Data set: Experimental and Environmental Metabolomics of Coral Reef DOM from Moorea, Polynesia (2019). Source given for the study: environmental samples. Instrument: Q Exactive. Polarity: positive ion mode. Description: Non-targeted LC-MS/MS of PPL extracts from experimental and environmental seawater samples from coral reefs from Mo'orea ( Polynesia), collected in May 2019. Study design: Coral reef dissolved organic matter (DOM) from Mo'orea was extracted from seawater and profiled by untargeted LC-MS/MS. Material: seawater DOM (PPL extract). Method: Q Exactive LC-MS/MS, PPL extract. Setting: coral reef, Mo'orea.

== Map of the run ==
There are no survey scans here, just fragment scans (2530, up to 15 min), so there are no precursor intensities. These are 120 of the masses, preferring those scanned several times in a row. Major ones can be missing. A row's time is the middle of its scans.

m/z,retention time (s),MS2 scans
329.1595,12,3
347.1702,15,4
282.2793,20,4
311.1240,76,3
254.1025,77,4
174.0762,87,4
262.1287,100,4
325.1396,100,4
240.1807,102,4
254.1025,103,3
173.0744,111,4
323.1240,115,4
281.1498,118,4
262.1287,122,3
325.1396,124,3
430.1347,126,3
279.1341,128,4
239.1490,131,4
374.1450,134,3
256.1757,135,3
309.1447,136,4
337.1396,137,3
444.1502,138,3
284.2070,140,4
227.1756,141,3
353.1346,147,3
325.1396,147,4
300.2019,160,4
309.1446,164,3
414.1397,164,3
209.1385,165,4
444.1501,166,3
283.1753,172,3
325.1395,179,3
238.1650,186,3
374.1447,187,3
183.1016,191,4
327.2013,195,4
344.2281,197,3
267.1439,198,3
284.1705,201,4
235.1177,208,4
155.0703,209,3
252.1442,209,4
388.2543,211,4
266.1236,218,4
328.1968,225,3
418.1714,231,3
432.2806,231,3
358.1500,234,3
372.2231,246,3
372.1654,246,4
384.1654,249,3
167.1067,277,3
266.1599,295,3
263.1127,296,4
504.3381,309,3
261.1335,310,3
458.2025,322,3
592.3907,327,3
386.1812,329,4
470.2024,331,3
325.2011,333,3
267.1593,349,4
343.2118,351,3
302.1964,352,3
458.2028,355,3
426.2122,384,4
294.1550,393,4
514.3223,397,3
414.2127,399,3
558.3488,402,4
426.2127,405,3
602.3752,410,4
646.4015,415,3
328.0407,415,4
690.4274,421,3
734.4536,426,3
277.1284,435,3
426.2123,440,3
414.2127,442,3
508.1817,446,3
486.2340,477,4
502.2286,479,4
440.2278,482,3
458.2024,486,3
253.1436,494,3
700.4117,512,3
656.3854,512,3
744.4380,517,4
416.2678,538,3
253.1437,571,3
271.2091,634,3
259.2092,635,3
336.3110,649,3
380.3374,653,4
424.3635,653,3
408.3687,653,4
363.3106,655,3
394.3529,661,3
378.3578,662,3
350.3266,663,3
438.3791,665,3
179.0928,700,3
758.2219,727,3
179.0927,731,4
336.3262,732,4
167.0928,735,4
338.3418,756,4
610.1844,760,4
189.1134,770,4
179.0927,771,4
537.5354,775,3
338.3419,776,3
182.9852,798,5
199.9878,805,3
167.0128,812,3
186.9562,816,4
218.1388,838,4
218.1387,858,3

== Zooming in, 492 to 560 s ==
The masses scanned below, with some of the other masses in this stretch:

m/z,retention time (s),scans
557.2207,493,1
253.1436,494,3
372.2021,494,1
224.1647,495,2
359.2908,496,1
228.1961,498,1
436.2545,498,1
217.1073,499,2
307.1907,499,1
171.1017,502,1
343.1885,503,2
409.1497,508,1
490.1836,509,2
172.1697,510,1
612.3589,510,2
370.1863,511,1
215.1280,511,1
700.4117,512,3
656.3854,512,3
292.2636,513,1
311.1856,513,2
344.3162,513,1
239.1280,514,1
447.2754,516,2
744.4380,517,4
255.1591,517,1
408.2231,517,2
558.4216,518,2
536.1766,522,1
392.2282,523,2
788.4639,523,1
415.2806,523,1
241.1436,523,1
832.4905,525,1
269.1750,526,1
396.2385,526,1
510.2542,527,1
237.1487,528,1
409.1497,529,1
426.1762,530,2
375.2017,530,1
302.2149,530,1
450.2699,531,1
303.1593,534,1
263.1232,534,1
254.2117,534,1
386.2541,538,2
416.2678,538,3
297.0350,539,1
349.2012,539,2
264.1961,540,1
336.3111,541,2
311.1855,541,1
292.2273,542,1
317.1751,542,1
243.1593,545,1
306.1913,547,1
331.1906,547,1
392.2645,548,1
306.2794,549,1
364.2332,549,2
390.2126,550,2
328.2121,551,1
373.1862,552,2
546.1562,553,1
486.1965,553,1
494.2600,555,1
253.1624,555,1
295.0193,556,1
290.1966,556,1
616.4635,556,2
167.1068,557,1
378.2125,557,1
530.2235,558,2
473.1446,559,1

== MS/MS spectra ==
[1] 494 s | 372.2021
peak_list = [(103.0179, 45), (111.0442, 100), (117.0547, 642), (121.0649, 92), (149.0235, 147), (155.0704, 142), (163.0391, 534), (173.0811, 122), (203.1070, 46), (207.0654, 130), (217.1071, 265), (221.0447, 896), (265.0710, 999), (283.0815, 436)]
Best ion formula, uncertain: C18H30NO7+. Some main peaks are unassigned, so the spectrum may be mixed.

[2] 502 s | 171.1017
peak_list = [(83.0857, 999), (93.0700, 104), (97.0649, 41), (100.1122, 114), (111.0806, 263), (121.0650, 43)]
C9H15O3+; most likely C9H14O3 as [M+H]+. No structure assigned. Confidence 0.87.
Peak assignments:
83.0857: C6H11+ (C3H4O3 lost)
93.0700: C7H9+ (C2H6O3 lost)
97.0649: C6H9O+ (C3H6O2 lost)
111.0806: C7H11O+ (C2H4O2 lost)
121.0650: C8H9O+

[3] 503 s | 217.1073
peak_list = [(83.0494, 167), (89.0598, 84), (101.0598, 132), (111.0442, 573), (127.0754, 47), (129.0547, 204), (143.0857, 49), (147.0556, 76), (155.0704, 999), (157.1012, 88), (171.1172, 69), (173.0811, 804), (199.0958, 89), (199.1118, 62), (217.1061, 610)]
Tentatively Lactone G (AA-DEG), O=C1CCCCC(=O)OCCOCCO1 or a related isomer (C10H16O5, [M+H]+). Confidence 0.61.
Ranked candidates for C10H16O5 [M+H]+:
Lactone G (AA-DEG), O=C1CCCCC(=O)OCCOCCO1: 43%
something else: 57%
Peak assignments:
83.0494: C5H7O+
89.0598: C4H9O2+
101.0598: C5H9O2+
111.0442: C6H7O2+
127.0754: C7H11O2+ (C3H6O3 lost)
129.0547: C6H9O3+ (C4H8O2 lost)
155.0704: C8H11O3+ (C2H6O2 lost)
173.0811: C8H13O4+ (C2H4O lost)
199.0958: C10H15O4+ (H2O lost)
217.1061: C10H17O5+ (precursor)

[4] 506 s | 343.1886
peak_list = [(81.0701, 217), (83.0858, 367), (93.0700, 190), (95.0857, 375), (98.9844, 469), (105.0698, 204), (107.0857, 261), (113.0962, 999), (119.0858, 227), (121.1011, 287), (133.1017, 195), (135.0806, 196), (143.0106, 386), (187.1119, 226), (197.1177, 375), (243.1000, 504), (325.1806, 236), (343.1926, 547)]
Formula candidates: C14H32O7P+ 0.62; C19H28NaO4+ 0.23. Top candidate: [M+H]+ of C14H31O7P. If C14H32O7P+: peaks explained: 243.1000 C8H20O6P+, 197.1177 C11H17O3+, 187.1119 C13H15O+, 143.0106 C2H8O5P+, 135.0806 C9H11O+, 133.1017 C10H13+, 121.1011 C9H13+, 119.0858 C9H11+, 113.0962 C7H13O+, 107.0857 C8H11+, 105.0698 C8H9+, 98.9844 H4O4P+, 95.0857 C7H11+, 93.0700 C7H9+, 83.0858 C6H11+, 81.0701 C6H9+.

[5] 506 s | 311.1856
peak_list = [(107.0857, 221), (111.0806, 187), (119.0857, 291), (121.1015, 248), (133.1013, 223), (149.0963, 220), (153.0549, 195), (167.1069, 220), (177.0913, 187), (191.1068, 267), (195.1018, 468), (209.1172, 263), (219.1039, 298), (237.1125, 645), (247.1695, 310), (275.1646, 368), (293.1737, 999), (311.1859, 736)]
The ion is C17H27O5+. Confidence 0.98.
Peak assignments:
107.0857: C8H11+
111.0806: C7H11O+
119.0857: C9H11+
121.1015: C9H13+
133.1013: C10H13+
149.0963: C10H13O+
153.0549: C8H9O3+
167.1069: C10H15O2+
177.0913: C11H13O2+
191.1068: C12H15O2+
195.1018: C11H15O3+
209.1172: C12H17O3+
237.1125: C13H17O4+ (C4H10O lost)
247.1695: C16H23O2+ (CH2O2 + H2O lost)
275.1646: C17H23O3+ (2 H2O lost)
311.1859: C17H27O5+ (precursor)

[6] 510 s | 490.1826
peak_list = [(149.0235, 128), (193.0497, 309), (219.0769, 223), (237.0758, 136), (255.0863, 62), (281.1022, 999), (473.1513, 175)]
Formula candidates: C23H28N3O9+ 0.36.

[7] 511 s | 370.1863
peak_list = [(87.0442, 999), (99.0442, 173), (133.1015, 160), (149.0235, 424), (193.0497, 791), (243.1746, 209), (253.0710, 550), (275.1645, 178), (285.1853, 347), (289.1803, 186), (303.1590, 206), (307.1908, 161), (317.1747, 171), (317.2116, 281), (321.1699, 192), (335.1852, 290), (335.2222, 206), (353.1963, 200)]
C18H28NO7+; most likely C18H24O7 as [M+NH4]+. No structure assigned. Confidence 0.88.
Peak assignments:
87.0442: C4H7O2+
99.0442: C5H7O2+
133.1015: C10H13+
149.0235: C8H5O3+
193.0497: C10H9O4+
243.1746: C17H23O+
253.0710: C12H13O6+
275.1645: C17H23O3+ (CH5NO4 lost)

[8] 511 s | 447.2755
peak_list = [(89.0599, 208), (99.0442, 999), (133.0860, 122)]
Fragments with one fitting formula: 133.0860 C6H13O3+, 99.0442 C5H7O2+, 89.0599 C4H9O2+. Commonly read as 89.0599 (polyethylene glycol unit), though other structures fit. Formula candidates: C26H39O6+ 0.48.

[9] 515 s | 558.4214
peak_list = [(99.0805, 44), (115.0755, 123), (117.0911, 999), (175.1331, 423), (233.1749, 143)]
[M+NH4]+ of C27H56O10; best candidate, uncertain: PPG (9), CC(O)COC(C)COC(C)COC(C)COC(C)COC(C)COC(C)COC(C)COC(C)CO. Confidence 0.67.
Ranked candidates for C27H56O10 [M+NH4]+:
PPG (9), CC(O)COC(C)COC(C)COC(C)COC(C)COC(C)COC(C)COC(C)COC(C)CO: 67%
something else: 33%
Peak assignments:
99.0805: C6H11O+
115.0755: C6H11O2+
117.0911: C6H13O2+
175.1331: C9H19O3+
233.1749: C12H25O4+

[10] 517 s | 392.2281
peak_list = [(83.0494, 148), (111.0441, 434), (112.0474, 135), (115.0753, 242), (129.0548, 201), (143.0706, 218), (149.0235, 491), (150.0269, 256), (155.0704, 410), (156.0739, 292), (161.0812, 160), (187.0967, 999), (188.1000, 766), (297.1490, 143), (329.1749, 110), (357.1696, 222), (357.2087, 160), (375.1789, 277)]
C18H34NO8+; most likely C18H30O8 as [M+NH4]+. No structure assigned. This scan alone may not settle the call. Confidence 0.93.
Peak assignments:
83.0494: C5H7O+
111.0441: C6H7O2+
115.0753: C6H11O2+
129.0548: C6H9O3+
143.0706: C7H11O3+
149.0235: C8H5O3+
155.0704: C8H11O3+
161.0812: C7H13O4+
187.0967: C9H15O4+

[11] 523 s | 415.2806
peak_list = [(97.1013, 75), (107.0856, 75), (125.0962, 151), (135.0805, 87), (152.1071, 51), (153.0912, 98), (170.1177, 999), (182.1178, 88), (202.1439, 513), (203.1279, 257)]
Best ion formula, uncertain: C21H39N2O6+. Confidence 0.68.
Ranked candidates for C21H38N2O6 [M+H]+:
COC(=O)CCCCCCCC(=O)NCNC(=O)CCCCCCCC(=O)OC (in silico): 12%
something else: 88%
Peak assignments:
97.1013: C7H13+
107.0856: C8H11+
125.0962: C8H13O+
135.0805: C9H11O+
152.1071: C9H14NO+
153.0912: C9H13O2+
170.1177: C9H16NO2+
182.1178: C10H16NO2+
202.1439: C10H20NO3+
203.1279: C10H19O4+

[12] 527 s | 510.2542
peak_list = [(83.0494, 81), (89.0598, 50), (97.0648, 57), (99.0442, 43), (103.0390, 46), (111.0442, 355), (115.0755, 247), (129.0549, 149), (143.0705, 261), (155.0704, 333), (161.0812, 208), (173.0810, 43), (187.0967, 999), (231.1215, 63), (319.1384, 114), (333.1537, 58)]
Formula candidates: C22H40NO12+ 0.86. Top candidate: [M+NH4]+ of C22H36O12. If C22H40NO12+: fragment formulas: 333.1537 C15H25O8+, 319.1384 C14H23O8+, 187.0967 C9H15O4+, 173.0810 C8H13O4+, 161.0812 C7H13O4+, 155.0704 C8H11O3+, 143.0705 C7H11O3+, 129.0549 C6H9O3+, 115.0755 C6H11O2+, 111.0442 C6H7O2+, 103.0390 C4H7O3+, 99.0442 C5H7O2+, 97.0648 C6H9O+, 89.0598 C4H9O2+, 83.0494 C5H7O+.

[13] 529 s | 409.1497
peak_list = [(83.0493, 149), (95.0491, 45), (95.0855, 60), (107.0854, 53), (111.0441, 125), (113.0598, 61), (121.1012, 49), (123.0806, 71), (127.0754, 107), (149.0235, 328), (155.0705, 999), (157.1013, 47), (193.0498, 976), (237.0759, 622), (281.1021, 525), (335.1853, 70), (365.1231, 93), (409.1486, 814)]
Tentatively O=C1CCCCC(=O)OCCOC(=O)c2ccccc2C(=O)OCCOCCO1 or a related isomer (C20H24O9, [M+H]+). Confidence 0.51.
Ranked candidates for C20H24O9 [M+H]+:
O=C1CCCCC(=O)OCCOC(=O)c2ccccc2C(=O)OCCOCCO1: 11%
O=C1CCCCC(=O)OCCOC(=O)c2cccc(c2)C(=O)OCCOCCO1: 11%
something else: 78%
Peak assignments:
83.0493: C5H7O+
95.0491: C6H7O+
95.0855: C7H11+
107.0854: C8H11+
111.0441: C6H7O2+
113.0598: C6H9O2+
121.1012: C9H13+
123.0806: C8H11O+
127.0754: C7H11O2+
149.0235: C8H5O3+
155.0705: C8H11O3+
157.1013: C12H13+
193.0498: C10H9O4+
237.0759: C12H13O5+
281.1021: C14H17O6+
365.1231: C18H21O8+ (C2H4O lost)
409.1486: C20H25O9+ (precursor)

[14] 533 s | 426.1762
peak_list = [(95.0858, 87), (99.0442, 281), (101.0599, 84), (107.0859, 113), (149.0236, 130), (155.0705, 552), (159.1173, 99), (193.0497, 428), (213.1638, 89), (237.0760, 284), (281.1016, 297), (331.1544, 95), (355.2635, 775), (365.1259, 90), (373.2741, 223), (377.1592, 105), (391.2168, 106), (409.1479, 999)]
Comes out with scan 13, and the two masses fit one molecule, C20H24O9, as [M+H]+ there and [M+NH4]+ here. The ion is then C20H28NO9+.

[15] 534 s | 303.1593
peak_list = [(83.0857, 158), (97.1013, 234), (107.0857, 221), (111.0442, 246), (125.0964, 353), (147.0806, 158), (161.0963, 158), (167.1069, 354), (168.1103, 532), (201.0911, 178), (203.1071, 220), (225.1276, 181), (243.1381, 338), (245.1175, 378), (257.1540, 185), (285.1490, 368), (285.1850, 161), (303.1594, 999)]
The ion is C18H23O4+. Confidence 1.00.
Peak assignments:
83.0857: C6H11+
97.1013: C7H13+
107.0857: C8H11+
111.0442: C6H7O2+
125.0964: C8H13O+
147.0806: C10H11O+
161.0963: C11H13O+
167.1069: C10H15O2+
201.0911: C13H13O2+
203.1071: C13H15O2+
225.1276: C16H17O+ (C2H6O3 lost)
243.1381: C16H19O2+ (C2H4O2 lost)
245.1175: C15H17O3+ (C3H6O lost)
257.1540: C17H21O2+ (CH2O2 lost)
285.1490: C18H21O3+ (H2O lost)
303.1594: C18H23O4+ (precursor)

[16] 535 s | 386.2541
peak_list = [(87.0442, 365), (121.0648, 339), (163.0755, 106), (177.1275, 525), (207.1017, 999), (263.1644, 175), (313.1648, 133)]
Likely Cc1cc(CCC(=O)OCCOCCOCCO)cc(C(C)(C)C)c1O (C20H32O6, [M+NH4]+). Confidence 0.80.
Ranked candidates for C20H32O6 [M+NH4]+:
Cc1cc(CCC(=O)OCCOCCOCCO)cc(C(C)(C)C)c1O: 80%
something else: 20%
Peak assignments:
87.0442: C4H7O2+
121.0648: C8H9O+
163.0755: C10H11O2+
177.1275: C12H17O+ from *Cc1cc(C)c(O)c(C(C)(C)C)c1
207.1017: C12H15O3+
313.1648: C16H25O6+ from *c1cc(CCC(=O)OCCOCCOCCO)cc(C)c1O

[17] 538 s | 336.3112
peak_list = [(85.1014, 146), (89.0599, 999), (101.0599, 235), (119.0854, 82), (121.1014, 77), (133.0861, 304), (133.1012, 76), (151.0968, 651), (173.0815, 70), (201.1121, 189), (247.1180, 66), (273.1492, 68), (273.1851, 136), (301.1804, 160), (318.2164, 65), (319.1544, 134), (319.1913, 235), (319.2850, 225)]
Likely Triethylene Glycol Monododecyl Ether, CCCCCCCCCCCCOCCOCCOCCO or a close isomer (C18H38O4, [M+NH4]+). Confidence 0.74.
Ranked candidates for C18H38O4 [M+NH4]+:
Triethylene Glycol Monododecyl Ether, CCCCCCCCCCCCOCCOCCOCCO: 43%
something else: 57%
Peak assignments:
85.1014: C6H13+
101.0599: C5H9O2+
119.0854: C9H11+
121.1014: C9H13+
133.1012: C10H13+
151.0968: C6H15O4+
319.2850: C18H39O4+ (NH3 lost)

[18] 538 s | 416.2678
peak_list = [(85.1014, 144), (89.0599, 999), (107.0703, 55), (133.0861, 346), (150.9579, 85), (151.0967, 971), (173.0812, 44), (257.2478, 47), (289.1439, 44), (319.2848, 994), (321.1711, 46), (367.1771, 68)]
Tentatively 2-[2-(2-dodecoxyethoxy)ethoxy]ethyl hydrogen sulfate, CCCCCCCCCCCCOCCOCCOCCOS(=O)(=O)O or a related isomer (C18H38O7S, [M+NH4]+). Confidence 0.52.
Ranked candidates for C18H38O7S [M+NH4]+:
2-[2-(2-dodecoxyethoxy)ethoxy]ethyl hydrogen sulfate, CCCCCCCCCCCCOCCOCCOCCOS(=O)(=O)O: 47%
something else: 53%
Peak assignments:
85.1014: C6H13+
89.0599: C4H9O2+
107.0703: C4H11O3+
133.0861: C6H13O3+
151.0967: C6H15O4+
173.0812: C8H13O4+
257.2478: C16H33O2+
319.2848: C18H39O4+ (H3NO3S lost)

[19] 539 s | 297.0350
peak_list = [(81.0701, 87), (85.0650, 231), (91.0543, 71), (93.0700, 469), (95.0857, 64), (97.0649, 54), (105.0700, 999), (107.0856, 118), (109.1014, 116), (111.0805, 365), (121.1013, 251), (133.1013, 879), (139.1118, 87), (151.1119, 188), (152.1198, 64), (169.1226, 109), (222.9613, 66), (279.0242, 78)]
Fragments with one fitting formula: 95.0857 C7H11+, 93.0700 C7H9+, 91.0543 C7H7+, 85.0650 C5H9O+, 81.0701 C6H9+. Formula candidates: C14H14ClO3S+ 0.41.

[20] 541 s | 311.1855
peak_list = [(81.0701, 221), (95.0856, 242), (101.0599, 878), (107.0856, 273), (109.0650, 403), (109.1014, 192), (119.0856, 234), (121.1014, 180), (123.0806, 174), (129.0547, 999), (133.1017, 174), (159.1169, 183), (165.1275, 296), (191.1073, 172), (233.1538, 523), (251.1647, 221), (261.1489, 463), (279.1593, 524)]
C17H27O5+; most likely C17H26O5 as [M+H]+. No structure assigned. Confidence 0.78.
Peak assignments:
81.0701: C6H9+
95.0856: C7H11+
101.0599: C5H9O2+
107.0856: C8H11+
109.0650: C7H9O+
109.1014: C8H13+
119.0856: C9H11+
121.1014: C9H13+
123.0806: C8H11O+
129.0547: C6H9O3+
133.1017: C10H13+
159.1169: C12H15+
165.1275: C11H17O+
191.1073: C12H15O2+
233.1538: C15H21O2+ (C2H6O3 lost)
251.1647: C15H23O3+ (C2H4O2 lost)
261.1489: C16H21O3+
279.1593: C16H23O4+ (CH4O lost)

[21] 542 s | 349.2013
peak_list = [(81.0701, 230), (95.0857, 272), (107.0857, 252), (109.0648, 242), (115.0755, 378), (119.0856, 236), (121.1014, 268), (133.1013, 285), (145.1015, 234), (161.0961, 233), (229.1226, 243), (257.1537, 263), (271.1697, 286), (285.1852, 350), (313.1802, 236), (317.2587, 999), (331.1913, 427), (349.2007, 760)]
C20H29O5+; most likely C20H28O5 as [M+H]+. No structure assigned. Confidence 0.92.
Peak assignments:
81.0701: C6H9+
95.0857: C7H11+
107.0857: C8H11+
109.0648: C7H9O+
115.0755: C6H11O2+
119.0856: C9H11+
121.1014: C9H13+
133.1013: C10H13+
145.1015: C11H13+
161.0961: C11H13O+
229.1226: C15H17O2+
257.1537: C17H21O2+ (C3H8O3 lost)
271.1697: C18H23O2+ (C2H6O3 lost)
285.1852: C19H25O2+ (CH2O2 + H2O lost)
313.1802: C20H25O3+ (2 H2O lost)
331.1913: C20H27O4+ (H2O lost)
349.2007: C20H29O5+ (precursor)

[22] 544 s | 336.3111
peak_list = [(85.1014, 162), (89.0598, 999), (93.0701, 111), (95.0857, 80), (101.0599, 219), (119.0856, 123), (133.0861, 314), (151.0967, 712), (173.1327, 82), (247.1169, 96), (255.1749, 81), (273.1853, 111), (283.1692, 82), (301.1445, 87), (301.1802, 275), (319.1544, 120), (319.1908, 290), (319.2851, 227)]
Likely Triethylene Glycol Monododecyl Ether, CCCCCCCCCCCCOCCOCCOCCO or a close isomer (C18H38O4, [M+NH4]+). Confidence 0.74. Likely class: Organooxygen compounds.
Ranked candidates for C18H38O4 [M+NH4]+:
Triethylene Glycol Monododecyl Ether, CCCCCCCCCCCCOCCOCCOCCO: 43%
something else: 57%
Peak assignments:
85.1014: C6H13+
93.0701: C7H9+
95.0857: C7H11+
101.0599: C5H9O2+
119.0856: C9H11+
151.0967: C6H15O4+
319.2851: C18H39O4+ (NH3 lost)

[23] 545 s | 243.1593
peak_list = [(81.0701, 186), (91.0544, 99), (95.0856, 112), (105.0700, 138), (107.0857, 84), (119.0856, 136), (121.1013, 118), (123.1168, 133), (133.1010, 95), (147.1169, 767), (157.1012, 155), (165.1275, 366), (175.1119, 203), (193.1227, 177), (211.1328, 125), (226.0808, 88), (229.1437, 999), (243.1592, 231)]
Tentatively the lipid FA 12:2;O2 methyl ester (C13H22O4, [M+H]+). Confidence 0.54.
Peak assignments:
81.0701: C6H9+
91.0544: C7H7+
95.0856: C7H11+
105.0700: C8H9+
107.0857: C8H11+
119.0856: C9H11+
121.1013: C9H13+
123.1168: C9H15+
133.1010: C10H13+
147.1169: C11H15+
157.1012: C12H13+
165.1275: C11H17O+ (C2H6O3 lost)
175.1119: C12H15O+
193.1227: C12H17O2+
211.1328: C12H19O3+ (CH4O lost)
229.1437: C12H21O4+ (CH2 lost)
243.1592: C13H23O4+ (precursor)

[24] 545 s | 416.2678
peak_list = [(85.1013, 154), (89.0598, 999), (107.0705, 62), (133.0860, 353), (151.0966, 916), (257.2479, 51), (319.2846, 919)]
Tentatively 2-[2-(2-dodecoxyethoxy)ethoxy]ethyl hydrogen sulfate, CCCCCCCCCCCCOCCOCCOCCOS(=O)(=O)O or a related isomer (C18H38O7S, [M+NH4]+). Confidence 0.52. Likely class: Organic sulfuric acids and derivatives.
Ranked candidates for C18H38O7S [M+NH4]+:
2-[2-(2-dodecoxyethoxy)ethoxy]ethyl hydrogen sulfate, CCCCCCCCCCCCOCCOCCOCCOS(=O)(=O)O: 47%
something else: 53%
Peak assignments:
85.1013: C6H13+
89.0598: C4H9O2+
107.0705: C4H11O3+
133.0860: C6H13O3+
151.0966: C6H15O4+
257.2479: C16H33O2+
319.2846: C18H39O4+ (H3NO3S lost)

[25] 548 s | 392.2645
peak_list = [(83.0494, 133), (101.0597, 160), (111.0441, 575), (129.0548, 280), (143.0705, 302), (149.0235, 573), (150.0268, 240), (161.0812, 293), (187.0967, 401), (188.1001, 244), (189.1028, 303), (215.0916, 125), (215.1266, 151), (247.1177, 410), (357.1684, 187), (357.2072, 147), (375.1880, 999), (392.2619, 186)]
Fragments with one fitting formula: 161.0812 C7H13O4+, 143.0705 C7H11O3+, 129.0548 C6H9O3+, 111.0441 C6H7O2+, 101.0597 C5H9O2+, 83.0494 C5H7O+.

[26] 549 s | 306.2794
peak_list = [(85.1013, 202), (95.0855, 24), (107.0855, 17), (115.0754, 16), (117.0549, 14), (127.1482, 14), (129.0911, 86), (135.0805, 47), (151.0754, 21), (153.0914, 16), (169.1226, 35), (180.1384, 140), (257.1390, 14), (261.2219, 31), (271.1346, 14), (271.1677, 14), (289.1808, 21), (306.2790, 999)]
The ion is C20H36NO+. This scan alone may not settle the call. Confidence 0.96.
Peak assignments:
85.1013: C6H13+
95.0855: C7H11+
107.0855: C8H11+
127.1482: C9H19+
135.0805: C9H11O+
180.1384: C11H18NO+
261.2219: C18H29O+ (C2H7N lost)
306.2790: C20H36NO+ (precursor)

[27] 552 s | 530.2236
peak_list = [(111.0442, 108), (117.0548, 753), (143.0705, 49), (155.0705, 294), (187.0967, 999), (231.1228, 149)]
Best ion formula, uncertain: C24H36NO12+. The call may need more than this one scan. Confidence 0.66.
Peak assignments:
111.0442: C6H7O2+
117.0548: C5H9O3+
143.0705: C7H11O3+
155.0705: C8H11O3+
187.0967: C9H15O4+
231.1228: C11H19O5+

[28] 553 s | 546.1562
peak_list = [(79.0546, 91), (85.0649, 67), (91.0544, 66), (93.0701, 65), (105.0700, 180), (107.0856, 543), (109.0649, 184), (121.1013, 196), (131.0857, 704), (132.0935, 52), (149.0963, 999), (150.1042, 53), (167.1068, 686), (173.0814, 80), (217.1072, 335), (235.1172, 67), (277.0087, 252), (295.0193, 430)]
Fragments with one fitting formula: 149.0963 C10H13O+, 131.0857 C10H11+, 121.1013 C9H13+, 109.0649 C7H9O+, 107.0856 C8H11+, 105.0700 C8H9+, 93.0701 C7H9+, 91.0544 C7H7+, 85.0649 C5H9O+, 79.0546 C6H7+. Formula candidates: C17H34NNaO15P+ 0.13; C21H28N3O14+ 0.11; C28H29NNaO7S+ 0.10.

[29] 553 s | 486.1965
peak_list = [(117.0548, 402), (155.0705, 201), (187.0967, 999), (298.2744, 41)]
Formula candidates: C22H32NO11+ 0.75. Top candidate: [M+NH4]+ of C22H28O11. If C22H32NO11+: fragments: 187.0967 C9H15O4+, 155.0705 C8H11O3+, 117.0548 C5H9O3+.

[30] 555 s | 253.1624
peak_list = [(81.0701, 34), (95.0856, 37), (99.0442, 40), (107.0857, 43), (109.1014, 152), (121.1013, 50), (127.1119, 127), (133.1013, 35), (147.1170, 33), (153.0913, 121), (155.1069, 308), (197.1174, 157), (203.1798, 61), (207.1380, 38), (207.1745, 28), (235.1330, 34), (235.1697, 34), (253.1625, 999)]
Fragments with one fitting formula: 147.1170 C11H15+, 133.1013 C10H13+, 127.1119 C8H15O+, 121.1013 C9H13+, 109.1014 C8H13+, 107.0857 C8H11+, 95.0856 C7H11+, 81.0701 C6H9+.

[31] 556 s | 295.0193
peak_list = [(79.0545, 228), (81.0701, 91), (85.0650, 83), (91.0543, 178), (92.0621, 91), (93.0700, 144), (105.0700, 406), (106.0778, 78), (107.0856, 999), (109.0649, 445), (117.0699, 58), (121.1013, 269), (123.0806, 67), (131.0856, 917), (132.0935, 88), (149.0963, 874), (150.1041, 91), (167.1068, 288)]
Fragments with one fitting formula: 93.0700 C7H9+, 91.0543 C7H7+, 85.0650 C5H9O+, 81.0701 C6H9+, 79.0545 C6H7+. Commonly read as 91.0543 (benzyl or tropylium), though other structures fit.

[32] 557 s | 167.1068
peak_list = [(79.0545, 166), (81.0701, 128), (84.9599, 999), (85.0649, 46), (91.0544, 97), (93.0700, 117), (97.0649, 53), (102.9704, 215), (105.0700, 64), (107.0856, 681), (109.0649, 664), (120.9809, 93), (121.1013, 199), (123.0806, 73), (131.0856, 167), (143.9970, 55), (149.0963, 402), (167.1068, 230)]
The ion is C10H15O2+. Possibly formed in the source. Confidence 1.00.
Peak assignments:
79.0545: C6H7+ (C4H8O2 lost)
81.0701: C6H9+ (C4H6O2 lost)
85.0649: C5H9O+ (C5H6O lost)
91.0544: C7H7+ (C3H8O2 lost)
93.0700: C7H9+ (C3H6O2 lost)
97.0649: C6H9O+ (C4H6O lost)
105.0700: C8H9+ (C2H6O2 lost)
107.0856: C8H11+ (C2H4O2 lost)
109.0649: C7H9O+ (C3H6O lost)
121.1013: C9H13+ (CH2O2 lost)
123.0806: C8H11O+ (C2H4O lost)
131.0856: C10H11+ (2 H2O lost)
149.0963: C10H13O+ (H2O lost)
167.1068: C10H15O2+ (precursor)

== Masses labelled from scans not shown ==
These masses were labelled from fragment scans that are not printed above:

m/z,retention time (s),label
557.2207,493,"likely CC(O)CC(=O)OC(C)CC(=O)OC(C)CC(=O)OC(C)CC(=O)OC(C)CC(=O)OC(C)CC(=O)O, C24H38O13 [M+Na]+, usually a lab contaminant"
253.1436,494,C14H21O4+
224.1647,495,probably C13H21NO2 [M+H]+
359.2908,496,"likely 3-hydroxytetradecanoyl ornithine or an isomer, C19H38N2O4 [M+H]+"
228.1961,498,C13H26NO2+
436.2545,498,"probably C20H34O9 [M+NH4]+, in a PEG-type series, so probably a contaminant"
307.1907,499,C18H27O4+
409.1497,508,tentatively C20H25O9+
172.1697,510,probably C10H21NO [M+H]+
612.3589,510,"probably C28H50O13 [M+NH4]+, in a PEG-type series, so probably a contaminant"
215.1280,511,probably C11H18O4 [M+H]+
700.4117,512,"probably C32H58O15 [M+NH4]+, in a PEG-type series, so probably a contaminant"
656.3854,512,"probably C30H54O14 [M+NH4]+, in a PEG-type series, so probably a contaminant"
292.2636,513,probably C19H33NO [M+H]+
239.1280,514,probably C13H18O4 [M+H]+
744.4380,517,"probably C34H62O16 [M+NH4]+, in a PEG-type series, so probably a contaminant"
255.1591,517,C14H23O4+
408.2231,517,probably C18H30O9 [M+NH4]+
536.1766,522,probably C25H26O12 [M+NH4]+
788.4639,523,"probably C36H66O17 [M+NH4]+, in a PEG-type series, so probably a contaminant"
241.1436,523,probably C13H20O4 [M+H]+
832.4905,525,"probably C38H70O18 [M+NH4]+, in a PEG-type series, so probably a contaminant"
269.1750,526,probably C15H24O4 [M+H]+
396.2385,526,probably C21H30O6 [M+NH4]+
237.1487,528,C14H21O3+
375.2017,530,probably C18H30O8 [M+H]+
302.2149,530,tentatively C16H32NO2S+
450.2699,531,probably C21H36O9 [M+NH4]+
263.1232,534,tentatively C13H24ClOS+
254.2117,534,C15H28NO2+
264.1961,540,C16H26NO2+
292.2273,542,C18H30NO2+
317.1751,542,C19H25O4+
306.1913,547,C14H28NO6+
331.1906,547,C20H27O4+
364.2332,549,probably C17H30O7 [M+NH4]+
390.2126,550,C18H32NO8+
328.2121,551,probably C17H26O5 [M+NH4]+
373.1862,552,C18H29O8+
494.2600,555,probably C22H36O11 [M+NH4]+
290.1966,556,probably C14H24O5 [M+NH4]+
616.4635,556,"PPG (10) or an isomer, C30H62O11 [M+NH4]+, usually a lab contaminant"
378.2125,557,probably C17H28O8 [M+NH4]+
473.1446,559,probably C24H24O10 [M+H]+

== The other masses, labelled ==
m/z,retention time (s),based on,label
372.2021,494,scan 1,tentatively C18H30NO7+ (the spectrum may be mixed)
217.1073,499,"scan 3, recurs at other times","tentatively Lactone G (AA-DEG) or an isomer, C10H16O5 [M+H]+, usually a lab contaminant (perhaps background, or a peak's tail)"
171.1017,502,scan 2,probably C9H14O3 [M+H]+
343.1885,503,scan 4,unknown
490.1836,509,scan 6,unknown
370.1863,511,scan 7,probably C18H24O7 [M+NH4]+
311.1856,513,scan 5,C17H27O5+
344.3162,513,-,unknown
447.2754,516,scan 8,unknown
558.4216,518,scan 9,"tentatively PPG (9), C27H56O10 [M+NH4]+, usually a lab contaminant"
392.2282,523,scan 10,"probably C18H30O8 [M+NH4]+, in a PEG-type series, so probably a contaminant"
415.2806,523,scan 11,tentatively C21H39N2O6+
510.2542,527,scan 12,unknown
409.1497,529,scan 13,"tentatively O=C1CCCCC(=O)OCCOC(=O)c2ccccc2C(=O)OCCOCCO1 or an isomer, C20H24O9 [M+H]+, usually a lab contaminant"
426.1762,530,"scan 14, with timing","probably [M+NH4]+ of the molecule that gives 409.1497 (tentatively O=C1CCCCC(=O)OCCOC(=O)c2ccccc2C(=O)OCCOCCO1 or an isomer), usually a lab contaminant"
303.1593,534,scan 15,C18H23O4+
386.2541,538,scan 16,"likely Cc1cc(CCC(=O)OCCOCCOCCO)cc(C(C)(C)C)c1O, C20H32O6 [M+NH4]+, usually a lab contaminant"
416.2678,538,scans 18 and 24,"tentatively 2-[2-(2-dodecoxyethoxy)ethoxy]ethyl hydrogen sulfate or an isomer, C18H38O7S [M+NH4]+, usually a lab contaminant"
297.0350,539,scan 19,unknown
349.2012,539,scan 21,probably C20H28O5 [M+H]+
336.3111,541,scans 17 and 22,"likely Triethylene Glycol Monododecyl Ether or an isomer, C18H38O4 [M+NH4]+, usually a lab contaminant"
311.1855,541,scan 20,probably C17H26O5 [M+H]+
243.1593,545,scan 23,"tentatively FA 12:2;O2 methyl ester, C13H22O4 [M+H]+"
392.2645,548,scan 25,unknown
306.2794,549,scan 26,probably C20H36NO+
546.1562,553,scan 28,unknown
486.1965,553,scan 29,unknown
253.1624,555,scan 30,unknown
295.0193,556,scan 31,unknown
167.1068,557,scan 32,C10H15O2+
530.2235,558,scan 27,tentatively C24H36NO12+

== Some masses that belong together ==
- At 529 s, 2 masses probably come from one molecule, tentatively O=C1CCCCC(=O)OCCOC(=O)c2ccccc2C(=O)OCCOCCO1 or an isomer (C20H24O9), usually a lab contaminant: 409.1497 [M+H]+ and 426.1762 [M+NH4]+.